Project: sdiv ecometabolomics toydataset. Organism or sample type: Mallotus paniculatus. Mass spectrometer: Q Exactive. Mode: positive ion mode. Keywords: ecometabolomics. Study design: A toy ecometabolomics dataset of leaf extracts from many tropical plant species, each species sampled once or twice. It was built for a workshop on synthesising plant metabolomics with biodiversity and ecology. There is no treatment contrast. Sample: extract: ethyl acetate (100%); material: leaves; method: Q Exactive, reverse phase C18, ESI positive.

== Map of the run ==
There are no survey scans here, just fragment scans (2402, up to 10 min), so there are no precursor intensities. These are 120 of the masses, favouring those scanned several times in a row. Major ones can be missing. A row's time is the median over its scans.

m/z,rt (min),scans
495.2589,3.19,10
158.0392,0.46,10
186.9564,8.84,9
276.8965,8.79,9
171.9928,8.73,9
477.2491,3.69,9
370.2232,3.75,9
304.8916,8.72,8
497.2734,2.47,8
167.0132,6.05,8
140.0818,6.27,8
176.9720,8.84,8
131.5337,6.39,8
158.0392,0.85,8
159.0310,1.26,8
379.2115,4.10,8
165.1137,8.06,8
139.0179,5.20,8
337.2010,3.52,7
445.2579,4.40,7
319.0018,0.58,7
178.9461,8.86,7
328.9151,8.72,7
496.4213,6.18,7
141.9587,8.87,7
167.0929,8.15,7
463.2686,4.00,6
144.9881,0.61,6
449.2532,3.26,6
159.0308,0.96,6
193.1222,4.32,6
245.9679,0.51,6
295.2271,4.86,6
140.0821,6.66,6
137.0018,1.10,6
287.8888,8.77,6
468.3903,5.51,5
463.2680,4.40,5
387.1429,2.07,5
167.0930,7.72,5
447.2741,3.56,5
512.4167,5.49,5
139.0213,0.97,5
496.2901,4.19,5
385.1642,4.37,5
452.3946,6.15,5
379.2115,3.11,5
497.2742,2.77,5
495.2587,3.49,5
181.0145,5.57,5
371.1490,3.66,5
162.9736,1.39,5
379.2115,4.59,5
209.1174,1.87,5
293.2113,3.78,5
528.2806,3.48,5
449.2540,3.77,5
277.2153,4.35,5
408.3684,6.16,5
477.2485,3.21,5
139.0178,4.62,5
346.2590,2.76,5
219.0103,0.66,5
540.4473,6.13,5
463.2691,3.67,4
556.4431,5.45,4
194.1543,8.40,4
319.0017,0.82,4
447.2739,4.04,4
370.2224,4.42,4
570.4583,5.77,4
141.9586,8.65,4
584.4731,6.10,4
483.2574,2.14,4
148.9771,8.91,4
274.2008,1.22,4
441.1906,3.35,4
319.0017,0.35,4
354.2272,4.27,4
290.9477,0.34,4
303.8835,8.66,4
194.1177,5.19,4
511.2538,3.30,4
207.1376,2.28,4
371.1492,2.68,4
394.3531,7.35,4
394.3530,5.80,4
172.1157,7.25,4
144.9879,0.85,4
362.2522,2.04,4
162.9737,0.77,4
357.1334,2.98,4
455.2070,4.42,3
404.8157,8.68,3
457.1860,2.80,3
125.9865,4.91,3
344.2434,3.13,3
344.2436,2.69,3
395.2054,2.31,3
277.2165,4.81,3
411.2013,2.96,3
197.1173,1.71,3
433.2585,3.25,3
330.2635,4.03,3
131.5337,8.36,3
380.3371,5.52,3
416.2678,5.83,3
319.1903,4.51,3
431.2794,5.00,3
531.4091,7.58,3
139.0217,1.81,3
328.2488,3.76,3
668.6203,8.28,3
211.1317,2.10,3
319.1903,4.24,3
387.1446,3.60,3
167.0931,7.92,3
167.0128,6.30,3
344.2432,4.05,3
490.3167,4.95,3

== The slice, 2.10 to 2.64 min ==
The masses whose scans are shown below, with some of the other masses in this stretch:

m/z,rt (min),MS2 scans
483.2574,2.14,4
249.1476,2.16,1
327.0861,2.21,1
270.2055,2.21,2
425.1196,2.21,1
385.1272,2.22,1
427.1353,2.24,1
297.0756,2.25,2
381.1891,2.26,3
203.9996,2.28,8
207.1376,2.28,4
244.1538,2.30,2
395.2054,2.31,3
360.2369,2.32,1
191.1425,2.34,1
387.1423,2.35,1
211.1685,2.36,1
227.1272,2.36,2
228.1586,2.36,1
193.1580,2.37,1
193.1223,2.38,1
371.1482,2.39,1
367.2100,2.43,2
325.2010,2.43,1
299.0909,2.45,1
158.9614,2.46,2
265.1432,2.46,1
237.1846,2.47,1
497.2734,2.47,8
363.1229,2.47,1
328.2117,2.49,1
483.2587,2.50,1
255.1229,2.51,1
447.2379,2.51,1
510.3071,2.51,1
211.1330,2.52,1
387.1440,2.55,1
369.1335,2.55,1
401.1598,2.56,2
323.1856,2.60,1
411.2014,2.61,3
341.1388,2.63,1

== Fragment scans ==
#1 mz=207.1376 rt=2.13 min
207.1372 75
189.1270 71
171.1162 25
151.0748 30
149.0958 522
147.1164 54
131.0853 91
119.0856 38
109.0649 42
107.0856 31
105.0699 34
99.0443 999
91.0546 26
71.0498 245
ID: Ion formula C13H19O2+; adduct and structure open. Estimated probability 0.99.
Peaks: 207.1372 C13H19O2+ (precursor) | 189.1270 C13H17O+ | 149.0958 C10H13O+ | 147.1164 C11H15+ | 131.0853 C10H11+ | 109.0649 C7H9O+ | 99.0443 C5H7O2+ | 71.0498 C4H7O+

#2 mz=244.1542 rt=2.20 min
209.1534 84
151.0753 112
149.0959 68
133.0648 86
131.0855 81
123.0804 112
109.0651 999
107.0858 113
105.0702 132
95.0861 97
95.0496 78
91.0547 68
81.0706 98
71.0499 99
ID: Ion formula C12H22NO4+; adduct and structure open. Estimated probability 1.00.
Peaks: 151.0753 C9H11O2+ | 149.0959 C10H13O+ | 133.0648 C9H9O+ | 131.0855 C10H11+ | 123.0804 C8H11O+ | 109.0651 C7H9O+ | 107.0858 C8H11+ | 105.0702 C8H9+ | 95.0861 C7H11+ | 95.0496 C6H7O+ | 91.0547 C7H7+ | 81.0706 C6H9+ | 71.0499 C4H7O+

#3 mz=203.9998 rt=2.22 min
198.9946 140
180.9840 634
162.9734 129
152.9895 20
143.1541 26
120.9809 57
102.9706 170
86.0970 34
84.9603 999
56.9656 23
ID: Reads as inorganic or metal-containing ion. Estimated probability 0.80.

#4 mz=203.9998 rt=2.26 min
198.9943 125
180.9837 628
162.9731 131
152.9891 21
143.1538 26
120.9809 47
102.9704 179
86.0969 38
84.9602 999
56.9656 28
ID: Reads as inorganic or metal-containing ion. Estimated probability 0.80.

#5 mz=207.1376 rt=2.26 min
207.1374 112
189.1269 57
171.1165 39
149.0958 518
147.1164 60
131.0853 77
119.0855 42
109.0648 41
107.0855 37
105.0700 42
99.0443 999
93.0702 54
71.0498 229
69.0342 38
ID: Ion formula C13H19O2+; adduct and structure open. Estimated probability 0.99.
Peaks: 207.1374 C13H19O2+ (precursor) | 189.1269 C13H17O+ | 149.0958 C10H13O+ | 147.1164 C11H15+ | 131.0853 C10H11+ | 119.0855 C9H11+ | 109.0648 C7H9O+ | 105.0700 C8H9+ | 99.0443 C5H7O2+ | 93.0702 C7H9+ | 71.0498 C4H7O+

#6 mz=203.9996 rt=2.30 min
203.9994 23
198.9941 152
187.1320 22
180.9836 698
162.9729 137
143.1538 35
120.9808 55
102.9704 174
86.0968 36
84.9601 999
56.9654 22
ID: Reads as inorganic or metal-containing ion. Estimated probability 0.80.

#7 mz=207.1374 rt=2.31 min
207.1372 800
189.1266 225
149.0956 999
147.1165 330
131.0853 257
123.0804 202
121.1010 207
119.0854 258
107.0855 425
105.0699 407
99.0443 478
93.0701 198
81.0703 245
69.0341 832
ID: Ion formula C13H19O2+; adduct and structure open. Estimated probability 1.00.
Peaks: 207.1372 C13H19O2+ (precursor) | 149.0956 C10H13O+ | 147.1165 C11H15+ | 131.0853 C10H11+ | 123.0804 C8H11O+ | 121.1010 C9H13+ | 119.0854 C9H11+ | 107.0855 C8H11+ | 105.0699 C8H9+ | 99.0443 C5H7O2+ | 93.0701 C7H9+ | 81.0703 C6H9+ | 69.0341 C4H5O+

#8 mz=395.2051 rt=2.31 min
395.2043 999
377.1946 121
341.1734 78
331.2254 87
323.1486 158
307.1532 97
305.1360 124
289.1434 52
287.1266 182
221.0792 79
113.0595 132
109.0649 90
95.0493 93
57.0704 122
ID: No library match. Tentative formulas, best first: C19H32NaO7+, score 0.34. Precursor loses H2O to 377.1946, 3 H2O to 341.1734. Fragments with one fitting formula: 57.0704 C4H9+.

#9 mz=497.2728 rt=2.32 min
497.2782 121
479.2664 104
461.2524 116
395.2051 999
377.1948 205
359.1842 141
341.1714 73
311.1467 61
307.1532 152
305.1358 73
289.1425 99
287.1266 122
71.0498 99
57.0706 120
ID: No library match. Formula: undetermined. Precursor loses 2 H2O to 461.2524. Fragments with one fitting formula: 71.0498 C4H7O+, 57.0706 C4H9+.

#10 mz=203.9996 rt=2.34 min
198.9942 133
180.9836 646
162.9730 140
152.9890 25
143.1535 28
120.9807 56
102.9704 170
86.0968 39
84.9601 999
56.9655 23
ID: Reads as inorganic or metal-containing ion. Estimated probability 0.80.

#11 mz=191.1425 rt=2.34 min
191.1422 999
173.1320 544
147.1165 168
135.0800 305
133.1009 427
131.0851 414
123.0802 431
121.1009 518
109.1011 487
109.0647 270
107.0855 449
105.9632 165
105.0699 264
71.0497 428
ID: Ion formula C13H19O+; adduct and structure open. Estimated probability 1.00.
Chance of each structure for C13H18O [M+H]+: 4-(2,6,6-trimethylcyclohex-2-en-1-ylidene)but-3-en-2-one, CC(=O)C=C=C1C(C)=CCCC1(C)C: 0.25 | 4-(6,6-dimethyl-2-bicyclo[3.1.1]hept-2-enyl)but-3-en-2-one, CC(=O)C=CC1=CCC2CC1C2(C)C: 0.07 | 6,10-dimethylundeca-3,5,7,9-tetraen-2-one, CC(=O)C=CC=C(C)C=CC=C(C)C: 0.04 | CC(=O)C=CC1=C(C)CC2C1C2(C)C: 0.04 | not listed: 0.60
Peaks: 191.1422 C13H19O+ (precursor) | 173.1320 C13H17+ | 147.1165 C11H15+ | 135.0800 C9H11O+ | 133.1009 C10H13+ | 131.0851 C10H11+ | 123.0802 C8H11O+ | 121.1009 C9H13+ | 109.1011 C8H13+ | 109.0647 C7H9O+ | 107.0855 C8H11+ | 105.0699 C8H9+ | 71.0497 C4H7O+

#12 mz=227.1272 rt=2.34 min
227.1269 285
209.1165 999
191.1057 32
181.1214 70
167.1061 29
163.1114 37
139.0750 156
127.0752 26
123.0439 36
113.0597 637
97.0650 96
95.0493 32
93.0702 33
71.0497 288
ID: Ion formula C12H19O4+; adduct and structure open. Estimated probability 0.92.
Peaks: 227.1269 C12H19O4+ (precursor) | 209.1165 C12H17O3+ | 139.0750 C8H11O2+ | 113.0597 C6H9O2+ | 97.0650 C6H9O+ | 71.0497 C4H7O+

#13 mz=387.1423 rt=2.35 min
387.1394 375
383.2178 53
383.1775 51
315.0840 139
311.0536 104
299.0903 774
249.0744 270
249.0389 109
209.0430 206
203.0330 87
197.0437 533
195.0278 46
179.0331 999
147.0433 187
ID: Tentative composition C21H23O7+. This scan alone may not settle the call.

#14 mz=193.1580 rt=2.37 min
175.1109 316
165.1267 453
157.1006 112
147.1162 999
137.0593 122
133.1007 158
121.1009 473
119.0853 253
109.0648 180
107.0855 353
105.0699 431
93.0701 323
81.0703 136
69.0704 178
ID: Tentative composition C13H21O+. Estimated probability 0.61.
Peaks: 133.1007 C10H13+ | 121.1009 C9H13+ | 119.0853 C9H11+ | 109.0648 C7H9O+ | 107.0855 C8H11+ | 105.0699 C8H9+ | 93.0701 C7H9+ | 81.0703 C6H9+ | 69.0704 C5H9+

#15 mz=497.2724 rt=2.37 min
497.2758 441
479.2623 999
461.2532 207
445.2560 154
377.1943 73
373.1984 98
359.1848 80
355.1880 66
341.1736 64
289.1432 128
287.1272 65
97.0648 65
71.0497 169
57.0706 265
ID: Tentative composition C26H41O9+. This scan alone may not settle the call.

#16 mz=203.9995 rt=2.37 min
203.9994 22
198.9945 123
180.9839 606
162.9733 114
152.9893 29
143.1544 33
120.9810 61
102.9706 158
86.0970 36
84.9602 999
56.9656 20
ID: Reads as inorganic or metal-containing ion. Estimated probability 0.80.

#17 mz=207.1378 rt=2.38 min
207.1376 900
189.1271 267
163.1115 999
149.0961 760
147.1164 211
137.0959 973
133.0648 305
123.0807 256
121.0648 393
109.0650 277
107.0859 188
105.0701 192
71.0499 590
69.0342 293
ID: Ion formula C13H19O2+; adduct and structure open. Estimated probability 1.00.
Peaks: 207.1376 C13H19O2+ (precursor) | 189.1271 C13H17O+ | 163.1115 C11H15O+ | 149.0961 C10H13O+ | 147.1164 C11H15+ | 137.0959 C9H13O+ | 133.0648 C9H9O+ | 123.0807 C8H11O+ | 121.0648 C8H9O+ | 109.0650 C7H9O+ | 107.0859 C8H11+ | 105.0701 C8H9+ | 71.0499 C4H7O+ | 69.0342 C4H5O+

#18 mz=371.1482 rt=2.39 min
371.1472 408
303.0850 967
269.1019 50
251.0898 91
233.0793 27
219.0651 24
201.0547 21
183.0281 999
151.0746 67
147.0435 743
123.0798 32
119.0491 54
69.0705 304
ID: Tentative composition C21H23O6+. This scan alone may not settle the call.

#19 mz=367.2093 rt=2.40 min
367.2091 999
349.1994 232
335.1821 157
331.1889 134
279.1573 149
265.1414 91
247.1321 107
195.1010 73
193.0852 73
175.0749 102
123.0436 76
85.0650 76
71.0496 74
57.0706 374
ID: Tentative composition C18H32NaO6+. This ion alone may not settle the call. Estimated probability 0.65.
Peaks: 367.2091 C18H32NaO6+ (precursor) | 349.1994 C18H30NaO5+ | 335.1821 C17H28NaO5+ | 279.1573 C14H24NaO4+ | 265.1414 C13H22NaO4+ | 195.1010 C11H15O3+ | 193.0852 C9H14NaO3+ | 175.0749 C11H11O2+ | 123.0436 C7H7O2+ | 85.0650 C5H9O+ | 71.0496 C4H7O+ | 57.0706 C4H9+

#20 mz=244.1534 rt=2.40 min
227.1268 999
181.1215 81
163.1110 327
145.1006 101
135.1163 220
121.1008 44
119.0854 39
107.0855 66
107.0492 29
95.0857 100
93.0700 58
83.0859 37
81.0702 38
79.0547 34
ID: Likely formula C12H18O4 ([M+NH4]+, ion C12H22NO4+).

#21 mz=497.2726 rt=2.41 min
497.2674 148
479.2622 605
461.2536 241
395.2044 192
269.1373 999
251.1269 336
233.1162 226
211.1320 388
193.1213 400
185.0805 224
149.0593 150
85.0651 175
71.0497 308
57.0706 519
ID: Tentative composition C26H41O9+. This scan alone may not settle the call.

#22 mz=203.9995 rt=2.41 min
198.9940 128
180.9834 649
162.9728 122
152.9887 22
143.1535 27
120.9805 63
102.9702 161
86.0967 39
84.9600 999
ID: Reads as inorganic or metal-containing ion. Estimated probability 0.80.

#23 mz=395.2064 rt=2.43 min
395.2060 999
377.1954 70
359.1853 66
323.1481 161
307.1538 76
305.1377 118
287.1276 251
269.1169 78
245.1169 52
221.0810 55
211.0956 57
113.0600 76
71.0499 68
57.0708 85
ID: Likely formula C21H30O7 ([M+H]+, ion C21H31O7+). Estimated probability 0.77.
Peaks: 395.2060 C21H31O7+ (precursor) | 377.1954 C21H29O6+ | 359.1853 C21H27O5+ | 323.1481 C17H23O6+ | 307.1538 C17H23O5+ | 305.1377 C17H21O5+ | 245.1169 C15H17O3+ | 221.0810 C12H13O4+ | 113.0600 C6H9O2+ | 71.0499 C4H7O+ | 57.0708 C4H9+

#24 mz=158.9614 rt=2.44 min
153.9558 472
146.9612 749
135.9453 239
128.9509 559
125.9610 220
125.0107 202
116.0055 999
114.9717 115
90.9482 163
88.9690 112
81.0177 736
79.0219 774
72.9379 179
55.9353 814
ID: Reads as salt cluster ion. Estimated probability 0.80.

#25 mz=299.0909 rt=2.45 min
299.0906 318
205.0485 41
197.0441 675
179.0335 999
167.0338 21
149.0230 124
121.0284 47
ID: Tentative composition C17H15O5+. Estimated probability 0.51.
Peaks: 299.0906 C17H15O5+ (precursor) | 197.0441 C9H9O5+ | 179.0335 C9H7O4+ | 149.0230 C8H5O3+ | 121.0284 C7H5O2+

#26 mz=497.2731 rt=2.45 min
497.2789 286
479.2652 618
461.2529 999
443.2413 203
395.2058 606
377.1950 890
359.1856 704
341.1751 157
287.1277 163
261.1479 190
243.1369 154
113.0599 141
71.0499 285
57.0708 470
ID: Tentative composition C26H41O9+. Estimated probability 0.56.
Peaks: 497.2789 C26H41O9+ (precursor) | 479.2652 C26H39O8+ | 461.2529 C26H37O7+ | 443.2413 C26H35O6+ | 395.2058 C21H31O7+ | 377.1950 C21H29O6+ | 261.1479 C16H21O3+ | 113.0599 C6H9O2+ | 71.0499 C4H7O+ | 57.0708 C4H9+

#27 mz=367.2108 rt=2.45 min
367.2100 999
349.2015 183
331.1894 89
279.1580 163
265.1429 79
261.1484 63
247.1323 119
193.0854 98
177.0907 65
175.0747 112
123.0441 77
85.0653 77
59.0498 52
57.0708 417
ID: Tentative composition C18H32NaO6+. This ion alone may not settle the call. Estimated probability 0.79.
Peaks: 367.2100 C18H32NaO6+ (precursor) | 349.2015 C18H30NaO5+ | 279.1580 C14H24NaO4+ | 193.0854 C11H13O3+ | 177.0907 C11H13O2+ | 123.0441 C7H7O2+ | 85.0653 C5H9O+ | 59.0498 C3H7O+ | 57.0708 C4H9+

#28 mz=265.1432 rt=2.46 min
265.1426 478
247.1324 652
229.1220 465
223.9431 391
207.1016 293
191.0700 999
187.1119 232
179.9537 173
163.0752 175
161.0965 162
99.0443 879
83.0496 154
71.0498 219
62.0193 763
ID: Likely formula C15H20O4 ([M+H]+, ion C15H21O4+). Estimated probability 0.92.
Peaks: 265.1426 C15H21O4+ (precursor) | 247.1324 C15H19O3+ | 229.1220 C15H17O2+ | 207.1016 C12H15O3+ | 191.0700 C11H11O3+ | 187.1119 C13H15O+ | 163.0752 C10H11O2+ | 161.0965 C11H13O+ | 99.0443 C5H7O2+ | 83.0496 C5H7O+ | 71.0498 C4H7O+

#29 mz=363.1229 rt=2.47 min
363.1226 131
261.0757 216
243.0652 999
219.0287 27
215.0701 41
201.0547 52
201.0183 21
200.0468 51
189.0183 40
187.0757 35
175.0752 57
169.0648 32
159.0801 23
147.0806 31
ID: Tentative composition C22H19O5+. Estimated probability 0.83.
Chance of each structure for C22H18O5 [M+H]+: O=C1CC(c2ccc(O)cc2)Oc2cc(OCc3ccccc3)cc(O)c21: 0.07 | O=C1CC(c2ccc(O)cc2)Oc2c(Cc3ccccc3)c(O)cc(O)c21: 0.04 | not listed: 0.89
Peaks: 363.1226 C22H19O5+ (precursor) | 261.0757 C14H13O5+ | 243.0652 C14H11O4+ | 215.0701 C13H11O3+ | 201.0547 C12H9O3+ | 175.0752 C11H11O2+

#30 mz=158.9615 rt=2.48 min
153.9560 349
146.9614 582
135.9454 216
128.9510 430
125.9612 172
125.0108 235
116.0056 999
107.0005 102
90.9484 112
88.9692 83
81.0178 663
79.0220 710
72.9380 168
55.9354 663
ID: Reads as salt cluster ion. Estimated probability 0.80.

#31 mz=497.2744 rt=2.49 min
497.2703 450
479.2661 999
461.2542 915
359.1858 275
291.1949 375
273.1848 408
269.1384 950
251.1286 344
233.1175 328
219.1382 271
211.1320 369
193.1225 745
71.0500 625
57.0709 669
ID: Tentative composition C26H41O9+. This scan alone may not settle the call. Estimated probability 0.69.
Peaks: 497.2703 C26H41O9+ (precursor) | 479.2661 C26H39O8+ | 461.2542 C26H37O7+ | 291.1949 C18H27O3+ | 273.1848 C18H25O2+ | 269.1384 C14H21O5+ | 251.1286 C14H19O4+ | 233.1175 C14H17O3+ | 219.1382 C14H19O2+ | 193.1225 C12H17O2+ | 71.0500 C4H7O+ | 57.0709 C4H9+

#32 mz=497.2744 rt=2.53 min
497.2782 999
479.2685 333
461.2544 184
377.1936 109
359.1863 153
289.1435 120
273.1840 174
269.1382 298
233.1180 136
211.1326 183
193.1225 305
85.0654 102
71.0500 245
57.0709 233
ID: Tentative composition C26H41O9+. This scan alone may not settle the call. Estimated probability 0.73.
Peaks: 497.2782 C26H41O9+ (precursor) | 461.2544 C26H37O7+ | 289.1435 C17H21O4+ | 273.1840 C18H25O2+ | 269.1382 C14H21O5+ | 233.1180 C14H17O3+ | 211.1326 C12H19O3+ | 193.1225 C12H17O2+ | 85.0654 C5H9O+ | 71.0500 C4H7O+ | 57.0709 C4H9+

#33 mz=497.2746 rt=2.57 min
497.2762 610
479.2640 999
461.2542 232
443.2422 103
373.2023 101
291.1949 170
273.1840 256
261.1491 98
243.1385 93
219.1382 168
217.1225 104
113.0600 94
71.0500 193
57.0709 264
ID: Ion formula C26H41O9+; adduct and structure open. Estimated probability 0.92.
Peaks: 497.2762 C26H41O9+ (precursor) | 479.2640 C26H39O8+ | 461.2542 C26H37O7+ | 443.2422 C26H35O6+ | 291.1949 C18H27O3+ | 273.1840 C18H25O2+ | 261.1491 C16H21O3+ | 243.1385 C16H19O2+ | 219.1382 C14H19O2+ | 217.1225 C14H17O2+ | 113.0600 C6H9O2+ | 71.0500 C4H7O+ | 57.0709 C4H9+

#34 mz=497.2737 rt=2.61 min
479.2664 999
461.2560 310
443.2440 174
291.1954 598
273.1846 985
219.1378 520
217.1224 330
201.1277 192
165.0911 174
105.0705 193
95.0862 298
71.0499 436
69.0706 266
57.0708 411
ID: Ion formula C26H41O9+; adduct and structure open. Estimated probability 0.92.
Peaks: 479.2664 C26H39O8+ | 461.2560 C26H37O7+ | 443.2440 C26H35O6+ | 291.1954 C18H27O3+ | 273.1846 C18H25O2+ | 219.1378 C14H19O2+ | 217.1224 C14H17O2+ | 201.1277 C14H17O+ | 165.0911 C10H13O2+ | 105.0705 C8H9+ | 95.0862 C7H11+ | 71.0499 C4H7O+ | 69.0706 C5H9+ | 57.0708 C4H9+

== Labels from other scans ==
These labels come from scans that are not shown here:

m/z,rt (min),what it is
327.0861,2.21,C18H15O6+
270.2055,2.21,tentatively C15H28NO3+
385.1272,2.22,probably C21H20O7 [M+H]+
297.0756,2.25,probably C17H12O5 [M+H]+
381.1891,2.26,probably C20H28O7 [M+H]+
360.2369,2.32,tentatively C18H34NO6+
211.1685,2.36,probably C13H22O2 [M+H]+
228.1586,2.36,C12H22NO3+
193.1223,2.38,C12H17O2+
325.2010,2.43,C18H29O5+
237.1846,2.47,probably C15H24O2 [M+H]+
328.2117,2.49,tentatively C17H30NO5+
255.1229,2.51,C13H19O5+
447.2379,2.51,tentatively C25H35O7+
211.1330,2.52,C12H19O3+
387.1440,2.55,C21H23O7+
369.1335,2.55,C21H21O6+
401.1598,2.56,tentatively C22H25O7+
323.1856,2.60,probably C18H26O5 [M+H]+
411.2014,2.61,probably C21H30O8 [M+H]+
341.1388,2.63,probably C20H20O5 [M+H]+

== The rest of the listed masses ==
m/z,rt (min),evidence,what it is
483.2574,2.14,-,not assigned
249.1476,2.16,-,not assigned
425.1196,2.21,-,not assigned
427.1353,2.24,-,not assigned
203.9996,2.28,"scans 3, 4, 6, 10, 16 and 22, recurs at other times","probably an inorganic or metal-containing ion (perhaps background, or a peak's tail)"
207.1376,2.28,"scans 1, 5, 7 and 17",C13H19O2+
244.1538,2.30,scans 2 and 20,probably C12H18O4 [M+NH4]+
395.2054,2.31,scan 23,probably C21H30O7 [M+H]+
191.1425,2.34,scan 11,C13H19O+
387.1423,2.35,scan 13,tentatively C21H23O7+
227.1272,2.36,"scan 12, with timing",probably [M+H]+ of the molecule that gives 244.1538 (C12H18O4)
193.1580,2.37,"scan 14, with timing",probably [M+H-H2O]+ of the molecule that gives 211.1685 (C13H22O2)
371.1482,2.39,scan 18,tentatively C21H23O6+
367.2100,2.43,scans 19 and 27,tentatively C18H32NaO6+
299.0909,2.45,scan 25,tentatively C17H15O5+
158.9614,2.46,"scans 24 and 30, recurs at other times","probably a salt cluster ion (perhaps background, or a peak's tail)"
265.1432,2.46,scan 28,probably C15H20O4 [M+H]+
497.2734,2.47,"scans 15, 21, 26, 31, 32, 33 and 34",tentatively C26H41O9+
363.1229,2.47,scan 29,tentatively C22H19O5+
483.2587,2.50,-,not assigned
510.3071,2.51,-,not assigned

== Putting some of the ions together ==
- At 2.30 min, 2 masses probably come from one molecule, C12H18O4: 244.1538 [M+NH4]+ and 227.1272 [M+H]+.
- At 2.36 min, 2 masses probably come from one molecule, C13H22O2: 211.1685 [M+H]+ and 193.1580 [M+H-H2O]+.